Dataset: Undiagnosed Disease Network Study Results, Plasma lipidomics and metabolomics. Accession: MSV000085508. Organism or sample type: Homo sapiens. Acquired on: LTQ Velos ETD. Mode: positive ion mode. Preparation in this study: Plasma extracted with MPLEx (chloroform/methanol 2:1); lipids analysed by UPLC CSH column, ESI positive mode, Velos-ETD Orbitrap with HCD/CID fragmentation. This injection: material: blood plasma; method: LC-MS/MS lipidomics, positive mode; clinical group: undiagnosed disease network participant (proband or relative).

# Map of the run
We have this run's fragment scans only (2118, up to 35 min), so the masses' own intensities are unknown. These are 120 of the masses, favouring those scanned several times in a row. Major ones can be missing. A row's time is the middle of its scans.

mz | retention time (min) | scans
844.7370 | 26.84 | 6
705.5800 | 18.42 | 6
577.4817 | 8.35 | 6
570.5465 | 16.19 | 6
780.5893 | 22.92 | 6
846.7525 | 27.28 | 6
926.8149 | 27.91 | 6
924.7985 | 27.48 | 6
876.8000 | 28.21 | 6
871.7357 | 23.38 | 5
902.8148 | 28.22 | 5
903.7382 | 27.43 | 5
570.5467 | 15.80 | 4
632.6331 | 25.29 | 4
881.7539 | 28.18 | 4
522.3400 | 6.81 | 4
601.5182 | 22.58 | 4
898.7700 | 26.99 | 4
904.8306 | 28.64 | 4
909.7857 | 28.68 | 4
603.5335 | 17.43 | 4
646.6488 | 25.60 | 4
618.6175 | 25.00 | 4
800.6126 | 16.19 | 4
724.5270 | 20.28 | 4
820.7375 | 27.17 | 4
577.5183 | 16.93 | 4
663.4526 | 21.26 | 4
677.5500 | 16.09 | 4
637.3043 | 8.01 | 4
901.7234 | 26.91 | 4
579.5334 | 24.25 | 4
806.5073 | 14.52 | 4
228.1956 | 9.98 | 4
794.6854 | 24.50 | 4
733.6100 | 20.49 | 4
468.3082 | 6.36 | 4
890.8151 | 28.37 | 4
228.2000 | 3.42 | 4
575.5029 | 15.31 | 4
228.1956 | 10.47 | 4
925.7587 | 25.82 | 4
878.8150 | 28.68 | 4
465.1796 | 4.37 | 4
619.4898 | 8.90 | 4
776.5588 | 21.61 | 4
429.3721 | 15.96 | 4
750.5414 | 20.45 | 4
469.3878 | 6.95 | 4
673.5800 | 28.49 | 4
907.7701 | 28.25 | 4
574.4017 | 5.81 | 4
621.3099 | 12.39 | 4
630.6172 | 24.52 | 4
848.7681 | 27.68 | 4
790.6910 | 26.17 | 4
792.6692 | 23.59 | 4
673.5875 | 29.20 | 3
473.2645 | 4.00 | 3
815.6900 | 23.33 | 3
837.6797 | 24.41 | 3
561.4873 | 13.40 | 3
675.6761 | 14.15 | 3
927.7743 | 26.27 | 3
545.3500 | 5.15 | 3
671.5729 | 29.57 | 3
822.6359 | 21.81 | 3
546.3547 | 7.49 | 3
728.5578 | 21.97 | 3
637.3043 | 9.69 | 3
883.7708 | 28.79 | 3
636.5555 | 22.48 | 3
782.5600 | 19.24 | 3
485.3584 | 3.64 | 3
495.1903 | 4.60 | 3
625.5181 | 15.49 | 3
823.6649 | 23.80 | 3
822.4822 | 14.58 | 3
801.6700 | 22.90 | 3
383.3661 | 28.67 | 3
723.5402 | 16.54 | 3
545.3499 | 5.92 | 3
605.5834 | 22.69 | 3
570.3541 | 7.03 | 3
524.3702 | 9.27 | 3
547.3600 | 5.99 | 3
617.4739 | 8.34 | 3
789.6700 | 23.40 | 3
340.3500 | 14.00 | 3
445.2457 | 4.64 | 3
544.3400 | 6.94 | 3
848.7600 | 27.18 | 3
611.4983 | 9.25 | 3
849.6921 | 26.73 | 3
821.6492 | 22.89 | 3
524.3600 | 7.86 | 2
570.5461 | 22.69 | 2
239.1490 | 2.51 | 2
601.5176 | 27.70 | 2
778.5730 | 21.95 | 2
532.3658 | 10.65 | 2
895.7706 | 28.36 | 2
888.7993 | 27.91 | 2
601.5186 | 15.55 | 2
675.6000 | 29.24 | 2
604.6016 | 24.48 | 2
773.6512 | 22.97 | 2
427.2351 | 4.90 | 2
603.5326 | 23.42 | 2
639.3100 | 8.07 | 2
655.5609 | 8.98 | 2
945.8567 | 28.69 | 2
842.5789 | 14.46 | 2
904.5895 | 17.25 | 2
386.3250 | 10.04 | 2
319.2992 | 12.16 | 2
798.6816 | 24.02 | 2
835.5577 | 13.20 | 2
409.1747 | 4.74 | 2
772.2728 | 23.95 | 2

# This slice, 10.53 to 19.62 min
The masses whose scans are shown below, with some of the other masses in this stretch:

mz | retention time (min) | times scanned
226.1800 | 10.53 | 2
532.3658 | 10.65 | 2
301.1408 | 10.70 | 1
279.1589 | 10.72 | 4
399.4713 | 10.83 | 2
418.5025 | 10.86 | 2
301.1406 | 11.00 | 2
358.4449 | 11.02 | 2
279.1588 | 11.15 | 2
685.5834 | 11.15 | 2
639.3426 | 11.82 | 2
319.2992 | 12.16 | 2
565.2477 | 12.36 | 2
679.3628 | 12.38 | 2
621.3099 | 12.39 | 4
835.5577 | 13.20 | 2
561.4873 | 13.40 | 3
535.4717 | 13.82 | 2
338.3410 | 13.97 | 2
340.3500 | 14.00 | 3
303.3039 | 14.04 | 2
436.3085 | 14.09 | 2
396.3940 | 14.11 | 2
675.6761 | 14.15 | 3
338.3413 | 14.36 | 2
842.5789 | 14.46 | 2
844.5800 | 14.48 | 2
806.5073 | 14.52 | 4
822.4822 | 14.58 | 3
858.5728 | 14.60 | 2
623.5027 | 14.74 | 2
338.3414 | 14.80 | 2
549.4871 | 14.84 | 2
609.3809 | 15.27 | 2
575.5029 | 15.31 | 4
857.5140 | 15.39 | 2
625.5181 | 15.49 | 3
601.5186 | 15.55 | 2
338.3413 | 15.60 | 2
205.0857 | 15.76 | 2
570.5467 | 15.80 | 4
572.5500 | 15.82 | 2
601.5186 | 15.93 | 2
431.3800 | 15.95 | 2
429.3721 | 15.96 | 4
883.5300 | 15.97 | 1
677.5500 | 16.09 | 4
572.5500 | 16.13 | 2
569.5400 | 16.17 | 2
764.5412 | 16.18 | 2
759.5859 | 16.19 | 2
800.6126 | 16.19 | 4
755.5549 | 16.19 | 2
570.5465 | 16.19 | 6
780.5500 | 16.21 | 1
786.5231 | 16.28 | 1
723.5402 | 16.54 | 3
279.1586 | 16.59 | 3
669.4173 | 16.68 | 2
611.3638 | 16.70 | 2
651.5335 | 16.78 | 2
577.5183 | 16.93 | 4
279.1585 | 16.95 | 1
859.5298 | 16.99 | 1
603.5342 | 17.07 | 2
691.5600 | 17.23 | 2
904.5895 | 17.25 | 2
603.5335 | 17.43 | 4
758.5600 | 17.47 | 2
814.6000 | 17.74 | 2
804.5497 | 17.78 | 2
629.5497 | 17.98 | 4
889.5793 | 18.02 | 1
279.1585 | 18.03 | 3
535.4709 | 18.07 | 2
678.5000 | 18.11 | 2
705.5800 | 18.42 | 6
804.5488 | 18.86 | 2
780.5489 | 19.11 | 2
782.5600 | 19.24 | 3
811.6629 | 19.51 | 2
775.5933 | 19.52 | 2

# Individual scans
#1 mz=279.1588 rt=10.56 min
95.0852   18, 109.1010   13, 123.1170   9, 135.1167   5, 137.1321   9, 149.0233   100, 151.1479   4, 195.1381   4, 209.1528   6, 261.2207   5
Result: Ion C16H23O4+, likely [M+H]+ of C16H22O4; structure open. Likely class: Benzene and substituted derivatives.
Peaks: 95.0852: C7H11+; 109.1010: C8H13+; 123.1170: C9H15+; 135.1167: C10H15+; 137.1321: C10H17+; 149.0233: C8H5O3+; 151.1479: C11H19+; 195.1381: C12H19O2+ loss of C4H4O2; 209.1528: C13H21O2+ loss of C3H2O2

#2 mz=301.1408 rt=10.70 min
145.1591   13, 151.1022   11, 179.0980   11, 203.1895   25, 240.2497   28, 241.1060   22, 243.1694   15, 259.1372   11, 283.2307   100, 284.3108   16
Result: By mass alone: 145.1591 C9H21O+. Formula: undetermined. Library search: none.

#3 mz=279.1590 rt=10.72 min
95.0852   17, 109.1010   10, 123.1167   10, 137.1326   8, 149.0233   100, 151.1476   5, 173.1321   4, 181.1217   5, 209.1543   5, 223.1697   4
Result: Ion C16H23O4+, likely [M+H]+ of C16H22O4; structure open. Likely class: Benzene and substituted derivatives.
Peaks: 95.0852: C7H11+; 109.1010: C8H13+; 123.1167: C9H15+; 137.1326: C10H17+; 149.0233: C8H5O3+; 151.1476: C11H19+; 181.1217: C11H17O2+ loss of C5H6O2; 209.1543: C13H21O2+ loss of C3H2O2; 223.1697: C14H23O2+ loss of C2O2

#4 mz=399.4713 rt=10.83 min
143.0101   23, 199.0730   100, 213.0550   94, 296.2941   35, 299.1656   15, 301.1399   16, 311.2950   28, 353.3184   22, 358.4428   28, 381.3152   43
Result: Formula: undetermined. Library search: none.

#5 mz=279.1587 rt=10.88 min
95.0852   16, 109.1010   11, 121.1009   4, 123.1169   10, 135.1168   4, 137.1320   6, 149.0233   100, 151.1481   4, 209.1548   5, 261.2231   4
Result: Ion C16H23O4+, likely [M+H]+ of C16H22O4; structure open. Likely class: Benzene and substituted derivatives.
Peaks: 95.0852: C7H11+; 109.1010: C8H13+; 123.1169: C9H15+; 135.1168: C10H15+; 137.1320: C10H17+; 149.0233: C8H5O3+

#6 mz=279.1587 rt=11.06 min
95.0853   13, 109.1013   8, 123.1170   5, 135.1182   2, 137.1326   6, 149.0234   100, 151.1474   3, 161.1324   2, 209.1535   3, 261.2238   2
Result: [M+H]+ of C16H22O4; a weak lead is Dibutyl phthalate, CCCCOC(=O)c1ccccc1C(=O)OCCCC or something close to it. Likely class: Benzene and substituted derivatives.
Peaks: 95.0853: C7H11+; 109.1013: C8H13+; 123.1170: C9H15+; 137.1326: C10H17+; 149.0234: C8H5O3+

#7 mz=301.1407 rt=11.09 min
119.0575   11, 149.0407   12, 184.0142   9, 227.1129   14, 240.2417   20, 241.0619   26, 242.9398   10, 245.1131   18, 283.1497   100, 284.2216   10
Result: Composition C16H22NaO4+; not identified further. This ion alone may not settle the call. Much of the strong signal is not assigned to this ion.

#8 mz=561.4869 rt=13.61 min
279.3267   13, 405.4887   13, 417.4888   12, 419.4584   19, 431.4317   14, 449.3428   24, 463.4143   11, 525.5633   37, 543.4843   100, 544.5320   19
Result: Ion formula probably C36H65O4+.

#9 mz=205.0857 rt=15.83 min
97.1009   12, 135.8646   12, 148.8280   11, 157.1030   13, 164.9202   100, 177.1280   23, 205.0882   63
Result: Ion formula probably C12H13O3+. This scan alone may not settle the call.

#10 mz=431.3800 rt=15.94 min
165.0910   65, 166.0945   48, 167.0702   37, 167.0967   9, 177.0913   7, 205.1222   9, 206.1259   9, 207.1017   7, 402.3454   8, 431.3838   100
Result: By mass alone: 165.0910 C10H13O2+. Formula: undetermined. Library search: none.

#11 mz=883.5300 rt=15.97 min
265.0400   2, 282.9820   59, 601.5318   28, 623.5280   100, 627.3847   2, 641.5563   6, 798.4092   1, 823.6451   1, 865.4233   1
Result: Ion formula probably C47H80O13P+. This scan alone may not settle the call.

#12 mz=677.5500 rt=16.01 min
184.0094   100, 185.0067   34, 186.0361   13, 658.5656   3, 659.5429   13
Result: Reads as inorganic or metal-containing ion. This scan alone may not settle the call.

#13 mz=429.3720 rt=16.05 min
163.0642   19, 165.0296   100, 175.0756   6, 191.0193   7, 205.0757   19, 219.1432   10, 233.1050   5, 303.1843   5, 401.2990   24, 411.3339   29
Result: Composition C29H49O2+; not identified further. This scan alone may not settle the call. Much of the strong signal is not assigned to this ion.

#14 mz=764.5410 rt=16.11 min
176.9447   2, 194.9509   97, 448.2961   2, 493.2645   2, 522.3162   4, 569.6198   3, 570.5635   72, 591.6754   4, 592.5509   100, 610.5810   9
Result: Ion formula probably C40H79NO10P+. This scan alone may not settle the call.

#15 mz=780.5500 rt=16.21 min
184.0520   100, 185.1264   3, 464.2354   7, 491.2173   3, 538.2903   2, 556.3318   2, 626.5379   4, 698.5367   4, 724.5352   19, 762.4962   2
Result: Tentatively the lipid PC 34:2 (C42H80NO8P, [M+Na]+).

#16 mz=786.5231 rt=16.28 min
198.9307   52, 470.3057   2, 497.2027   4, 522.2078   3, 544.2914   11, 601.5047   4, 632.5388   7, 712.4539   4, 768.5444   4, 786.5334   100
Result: Ion formula probably C40H78NNaO10P+. This ion alone may not settle the call.

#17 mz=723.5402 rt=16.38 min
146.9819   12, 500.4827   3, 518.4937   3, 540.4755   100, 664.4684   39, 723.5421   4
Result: Tentatively the lipid SM 34:2;O2 (C39H77N2O6P, [M+Na]+).
Peaks: 146.9819: C2H5NaO4P+; 664.4684: C36H68NNaO6P+ loss of C3H9N; 723.5421: C39H77N2NaO6P+ (precursor)

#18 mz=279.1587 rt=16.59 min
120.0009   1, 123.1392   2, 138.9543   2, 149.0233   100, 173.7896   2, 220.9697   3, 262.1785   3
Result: Ion C16H23O4+, likely [M+H]+ of C16H22O4; structure open. Likely class: Benzene and substituted derivatives.
Peaks: 149.0233: C8H5O3+

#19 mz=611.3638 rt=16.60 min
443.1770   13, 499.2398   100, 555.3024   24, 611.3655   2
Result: Ion formula probably C40H52O3P+. Likely class: Benzene and substituted derivatives.
Candidates for C40H51O3P [M+H]+, with the chance of each: CC(C)(C)c1ccc(OP(Oc2ccc(-c3ccccc3)cc2)Oc2ccc(C(C)(C)C)cc2C(C)(C)C)c(C(C)(C)C)c1 (in silico) (0.10); something else (0.90)
Peaks: 443.1770: C28H28O3P+; 499.2398: C32H36O3P+; 555.3024: C36H44O3P+ loss of C4H8; 611.3655: C40H52O3P+ (precursor)

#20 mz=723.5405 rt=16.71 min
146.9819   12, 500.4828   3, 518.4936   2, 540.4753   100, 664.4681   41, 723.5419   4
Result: Tentatively the lipid SM 34:2;O2 (C39H77N2O6P, [M+Na]+).
Peaks: 146.9819: C2H5NaO4P+; 664.4681: C36H68NNaO6P+ loss of C3H9N; 723.5419: C39H77N2NaO6P+ (precursor)

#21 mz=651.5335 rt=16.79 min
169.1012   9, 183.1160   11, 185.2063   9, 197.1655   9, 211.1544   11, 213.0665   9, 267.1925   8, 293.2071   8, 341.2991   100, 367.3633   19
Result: Composition C43H71O4+; not identified further. This scan alone may not settle the call. Much of the strong signal is not assigned to this ion.

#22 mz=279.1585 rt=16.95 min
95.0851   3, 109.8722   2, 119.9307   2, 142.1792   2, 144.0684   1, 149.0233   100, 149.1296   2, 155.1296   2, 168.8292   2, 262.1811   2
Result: Ion C16H23O4+, likely [M+H]+ of C16H22O4; structure open. Likely class: Benzene and substituted derivatives.
Peaks: 149.0233: C8H5O3+

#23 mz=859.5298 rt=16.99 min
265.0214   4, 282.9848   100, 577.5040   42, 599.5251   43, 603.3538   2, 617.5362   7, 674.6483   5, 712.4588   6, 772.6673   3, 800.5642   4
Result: Tentatively the lipid PI 34:1 (C43H81O13P, [M+Na]+). This scan alone may not settle the call.
Peaks: 577.5040: C33H69O7+; 599.5251: C36H71O6+; 617.5362: C36H73O7+

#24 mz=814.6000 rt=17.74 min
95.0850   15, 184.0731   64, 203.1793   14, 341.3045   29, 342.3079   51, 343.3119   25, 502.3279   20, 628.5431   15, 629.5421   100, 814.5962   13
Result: By mass alone: 95.0850 C7H11+. Formula: undetermined. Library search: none.

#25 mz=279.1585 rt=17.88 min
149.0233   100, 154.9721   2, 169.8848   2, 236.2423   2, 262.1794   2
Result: Ion C16H23O4+, likely [M+H]+ of C16H22O4; structure open. Likely class: Benzene and substituted derivatives.
Candidates for C16H22O4 [M+H]+, with the chance of each: Dibutyl phthalate, CCCCOC(=O)c1ccccc1C(=O)OCCCC (0.27); Diisobutyl phthalate, CC(C)COC(=O)c1ccccc1C(=O)OCC(C)C (0.06); Octyl hydrogen phthalate, CCCCCCCCOC(=O)c1ccccc1C(=O)O (0.05); something else (0.62)
Peaks: 149.0233: C8H5O3+

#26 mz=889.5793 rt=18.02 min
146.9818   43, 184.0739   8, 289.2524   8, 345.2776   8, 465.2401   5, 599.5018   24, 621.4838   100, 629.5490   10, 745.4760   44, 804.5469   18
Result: Tentatively the lipid PI 38:3 (C47H85O13P, [M+H]+). This scan alone may not settle the call.
Peaks: 289.2524: C20H33O+; 345.2776: C23H37O2+; 465.2401: C25H38O6P+; 599.5018: C39H67O4+; 621.4838: C34H70O7P+; 629.5490: C41H73O4+

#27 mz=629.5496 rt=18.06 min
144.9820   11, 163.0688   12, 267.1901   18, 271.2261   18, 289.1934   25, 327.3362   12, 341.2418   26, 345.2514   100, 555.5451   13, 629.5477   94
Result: Ion formula probably C41H73O4+. This scan alone may not settle the call. Much of the strong signal is not assigned to this ion.

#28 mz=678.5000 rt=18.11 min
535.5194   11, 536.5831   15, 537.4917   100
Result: Ion formula probably C44H69ClNO2+. This scan alone may not settle the call.
Peaks: 537.4917: C37H63NO+•

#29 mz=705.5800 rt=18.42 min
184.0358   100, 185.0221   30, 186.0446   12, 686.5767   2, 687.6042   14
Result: Ion formula probably C40H82O7P+. This scan alone may not settle the call.

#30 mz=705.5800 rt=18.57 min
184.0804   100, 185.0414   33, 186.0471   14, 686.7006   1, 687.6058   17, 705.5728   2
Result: Ion formula probably C40H82O7P+. This scan alone may not settle the call. Much of the strong signal is not assigned to this ion.

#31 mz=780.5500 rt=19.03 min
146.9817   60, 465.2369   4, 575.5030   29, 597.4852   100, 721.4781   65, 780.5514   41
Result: Ion C42H80NNaO8P+, likely [M+Na]+ of C42H80NO8P; structure open. Likely class: Glycerophospholipids.
Peaks: 146.9817: C2H5NaO4P+; 465.2369: C23H39NaO6P+; 575.5030: C37H67O4+; 721.4781: C39H71NaO8P+ loss of C3H9N; 780.5514: C42H80NNaO8P+ (precursor)

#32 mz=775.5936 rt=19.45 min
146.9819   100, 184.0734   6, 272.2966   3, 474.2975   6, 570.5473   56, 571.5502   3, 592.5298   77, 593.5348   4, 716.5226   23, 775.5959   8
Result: Ion formula probably C42H84N2O8P+. This scan alone may not settle the call.
Peaks: 184.0734: C5H15NO4P+; 474.2975: C24H45NO6P+; 592.5298: C37H70NO4+; 716.5226: C39H75NO8P+ loss of C3H9N; 775.5959: C42H84N2O8P+ (precursor)

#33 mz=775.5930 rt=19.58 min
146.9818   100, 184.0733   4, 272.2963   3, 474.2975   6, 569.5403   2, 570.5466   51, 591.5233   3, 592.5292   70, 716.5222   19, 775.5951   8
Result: Ion formula probably C42H84N2O8P+. This scan alone may not settle the call.
Peaks: 184.0733: C5H15NO4P+; 474.2975: C24H45NO6P+; 570.5466: C35H72NO4+; 592.5292: C37H70NO4+; 716.5222: C39H75NO8P+ loss of C3H9N; 775.5951: C42H84N2O8P+ (precursor)

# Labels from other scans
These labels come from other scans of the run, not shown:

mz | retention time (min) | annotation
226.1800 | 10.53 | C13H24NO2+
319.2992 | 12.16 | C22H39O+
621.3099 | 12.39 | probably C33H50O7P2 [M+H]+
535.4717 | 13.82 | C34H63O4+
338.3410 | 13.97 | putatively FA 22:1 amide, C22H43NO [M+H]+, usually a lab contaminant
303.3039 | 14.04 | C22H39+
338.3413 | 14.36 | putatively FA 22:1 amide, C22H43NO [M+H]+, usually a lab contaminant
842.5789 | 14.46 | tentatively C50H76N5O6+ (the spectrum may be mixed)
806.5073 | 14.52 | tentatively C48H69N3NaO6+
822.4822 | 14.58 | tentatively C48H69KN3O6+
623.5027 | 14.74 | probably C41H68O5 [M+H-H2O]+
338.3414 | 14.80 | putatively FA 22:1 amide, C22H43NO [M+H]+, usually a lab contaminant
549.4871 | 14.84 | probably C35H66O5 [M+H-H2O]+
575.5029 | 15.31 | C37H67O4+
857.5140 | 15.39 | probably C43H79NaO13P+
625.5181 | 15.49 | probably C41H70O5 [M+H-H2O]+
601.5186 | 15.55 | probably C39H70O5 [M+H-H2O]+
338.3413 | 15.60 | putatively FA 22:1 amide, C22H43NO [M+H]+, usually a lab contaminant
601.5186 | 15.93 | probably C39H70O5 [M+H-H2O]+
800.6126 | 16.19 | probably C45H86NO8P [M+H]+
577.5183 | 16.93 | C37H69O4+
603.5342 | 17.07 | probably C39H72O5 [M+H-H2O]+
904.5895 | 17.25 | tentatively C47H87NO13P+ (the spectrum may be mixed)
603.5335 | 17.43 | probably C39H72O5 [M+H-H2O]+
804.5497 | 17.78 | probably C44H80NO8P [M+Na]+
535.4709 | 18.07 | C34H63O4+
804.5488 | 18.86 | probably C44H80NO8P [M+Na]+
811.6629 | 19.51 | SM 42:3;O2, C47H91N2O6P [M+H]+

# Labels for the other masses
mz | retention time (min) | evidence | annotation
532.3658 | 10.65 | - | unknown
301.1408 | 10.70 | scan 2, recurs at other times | unknown (perhaps background, or a peak's tail)
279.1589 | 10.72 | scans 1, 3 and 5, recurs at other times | probably C16H22O4 [M+H]+ (perhaps background, or a peak's tail)
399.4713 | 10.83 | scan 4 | unknown
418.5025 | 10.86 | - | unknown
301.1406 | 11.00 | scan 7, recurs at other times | probably C16H22NaO4+ (the spectrum may be mixed) (perhaps background, or a peak's tail)
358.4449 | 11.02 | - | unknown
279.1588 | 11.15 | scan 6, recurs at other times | tentatively Dibutyl phthalate or an isomer, C16H22O4 [M+H]+, usually a lab contaminant (perhaps background, or a peak's tail)
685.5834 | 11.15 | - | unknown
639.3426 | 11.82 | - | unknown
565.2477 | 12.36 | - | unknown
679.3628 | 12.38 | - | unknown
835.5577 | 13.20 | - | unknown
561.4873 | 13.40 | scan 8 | tentatively C36H65O4+
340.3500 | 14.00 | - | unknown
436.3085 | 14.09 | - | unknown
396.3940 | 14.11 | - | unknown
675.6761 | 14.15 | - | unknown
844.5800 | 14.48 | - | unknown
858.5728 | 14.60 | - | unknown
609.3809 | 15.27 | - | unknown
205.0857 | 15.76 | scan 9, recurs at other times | tentatively C12H13O3+ (perhaps background, or a peak's tail)
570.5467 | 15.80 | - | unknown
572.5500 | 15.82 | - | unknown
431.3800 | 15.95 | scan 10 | unknown
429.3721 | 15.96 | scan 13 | probably C29H49O2+ (the spectrum may be mixed)
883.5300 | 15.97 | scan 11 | tentatively C47H80O13P+
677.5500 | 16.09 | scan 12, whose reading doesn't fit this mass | unknown
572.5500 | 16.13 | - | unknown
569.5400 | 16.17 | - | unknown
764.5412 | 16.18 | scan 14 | tentatively C40H79NO10P+
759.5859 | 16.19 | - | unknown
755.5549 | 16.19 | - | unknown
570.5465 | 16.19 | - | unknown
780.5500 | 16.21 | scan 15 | tentatively PC 34:2, C42H80NO8P [M+Na]+
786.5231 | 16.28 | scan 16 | tentatively C40H78NNaO10P+
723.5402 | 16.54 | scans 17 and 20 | tentatively SM 34:2;O2, C39H77N2O6P [M+Na]+
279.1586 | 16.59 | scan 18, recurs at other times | probably C16H22O4 [M+H]+ (perhaps background, or a peak's tail)
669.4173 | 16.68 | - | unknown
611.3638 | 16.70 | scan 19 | tentatively C40H52O3P+
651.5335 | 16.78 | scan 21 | probably C43H71O4+ (the spectrum may be mixed)
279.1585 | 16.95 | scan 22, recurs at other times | probably C16H22O4 [M+H]+ (perhaps background, or a peak's tail)
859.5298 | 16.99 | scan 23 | tentatively PI 34:1, C43H81O13P [M+Na]+
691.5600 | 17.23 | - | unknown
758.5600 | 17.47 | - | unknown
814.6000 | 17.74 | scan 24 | unknown
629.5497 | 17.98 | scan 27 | tentatively C41H73O4+ (the spectrum may be mixed)
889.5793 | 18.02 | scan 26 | tentatively PI 38:3, C47H85O13P [M+H]+
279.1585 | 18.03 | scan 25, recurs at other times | probably C16H22O4 [M+H]+ (perhaps background, or a peak's tail)
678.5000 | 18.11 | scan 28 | tentatively C44H69ClNO2+
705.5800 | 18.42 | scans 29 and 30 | tentatively C40H82O7P+
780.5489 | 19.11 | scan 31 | probably C42H80NO8P [M+Na]+
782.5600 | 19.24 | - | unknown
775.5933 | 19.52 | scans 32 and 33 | tentatively C42H84N2O8P+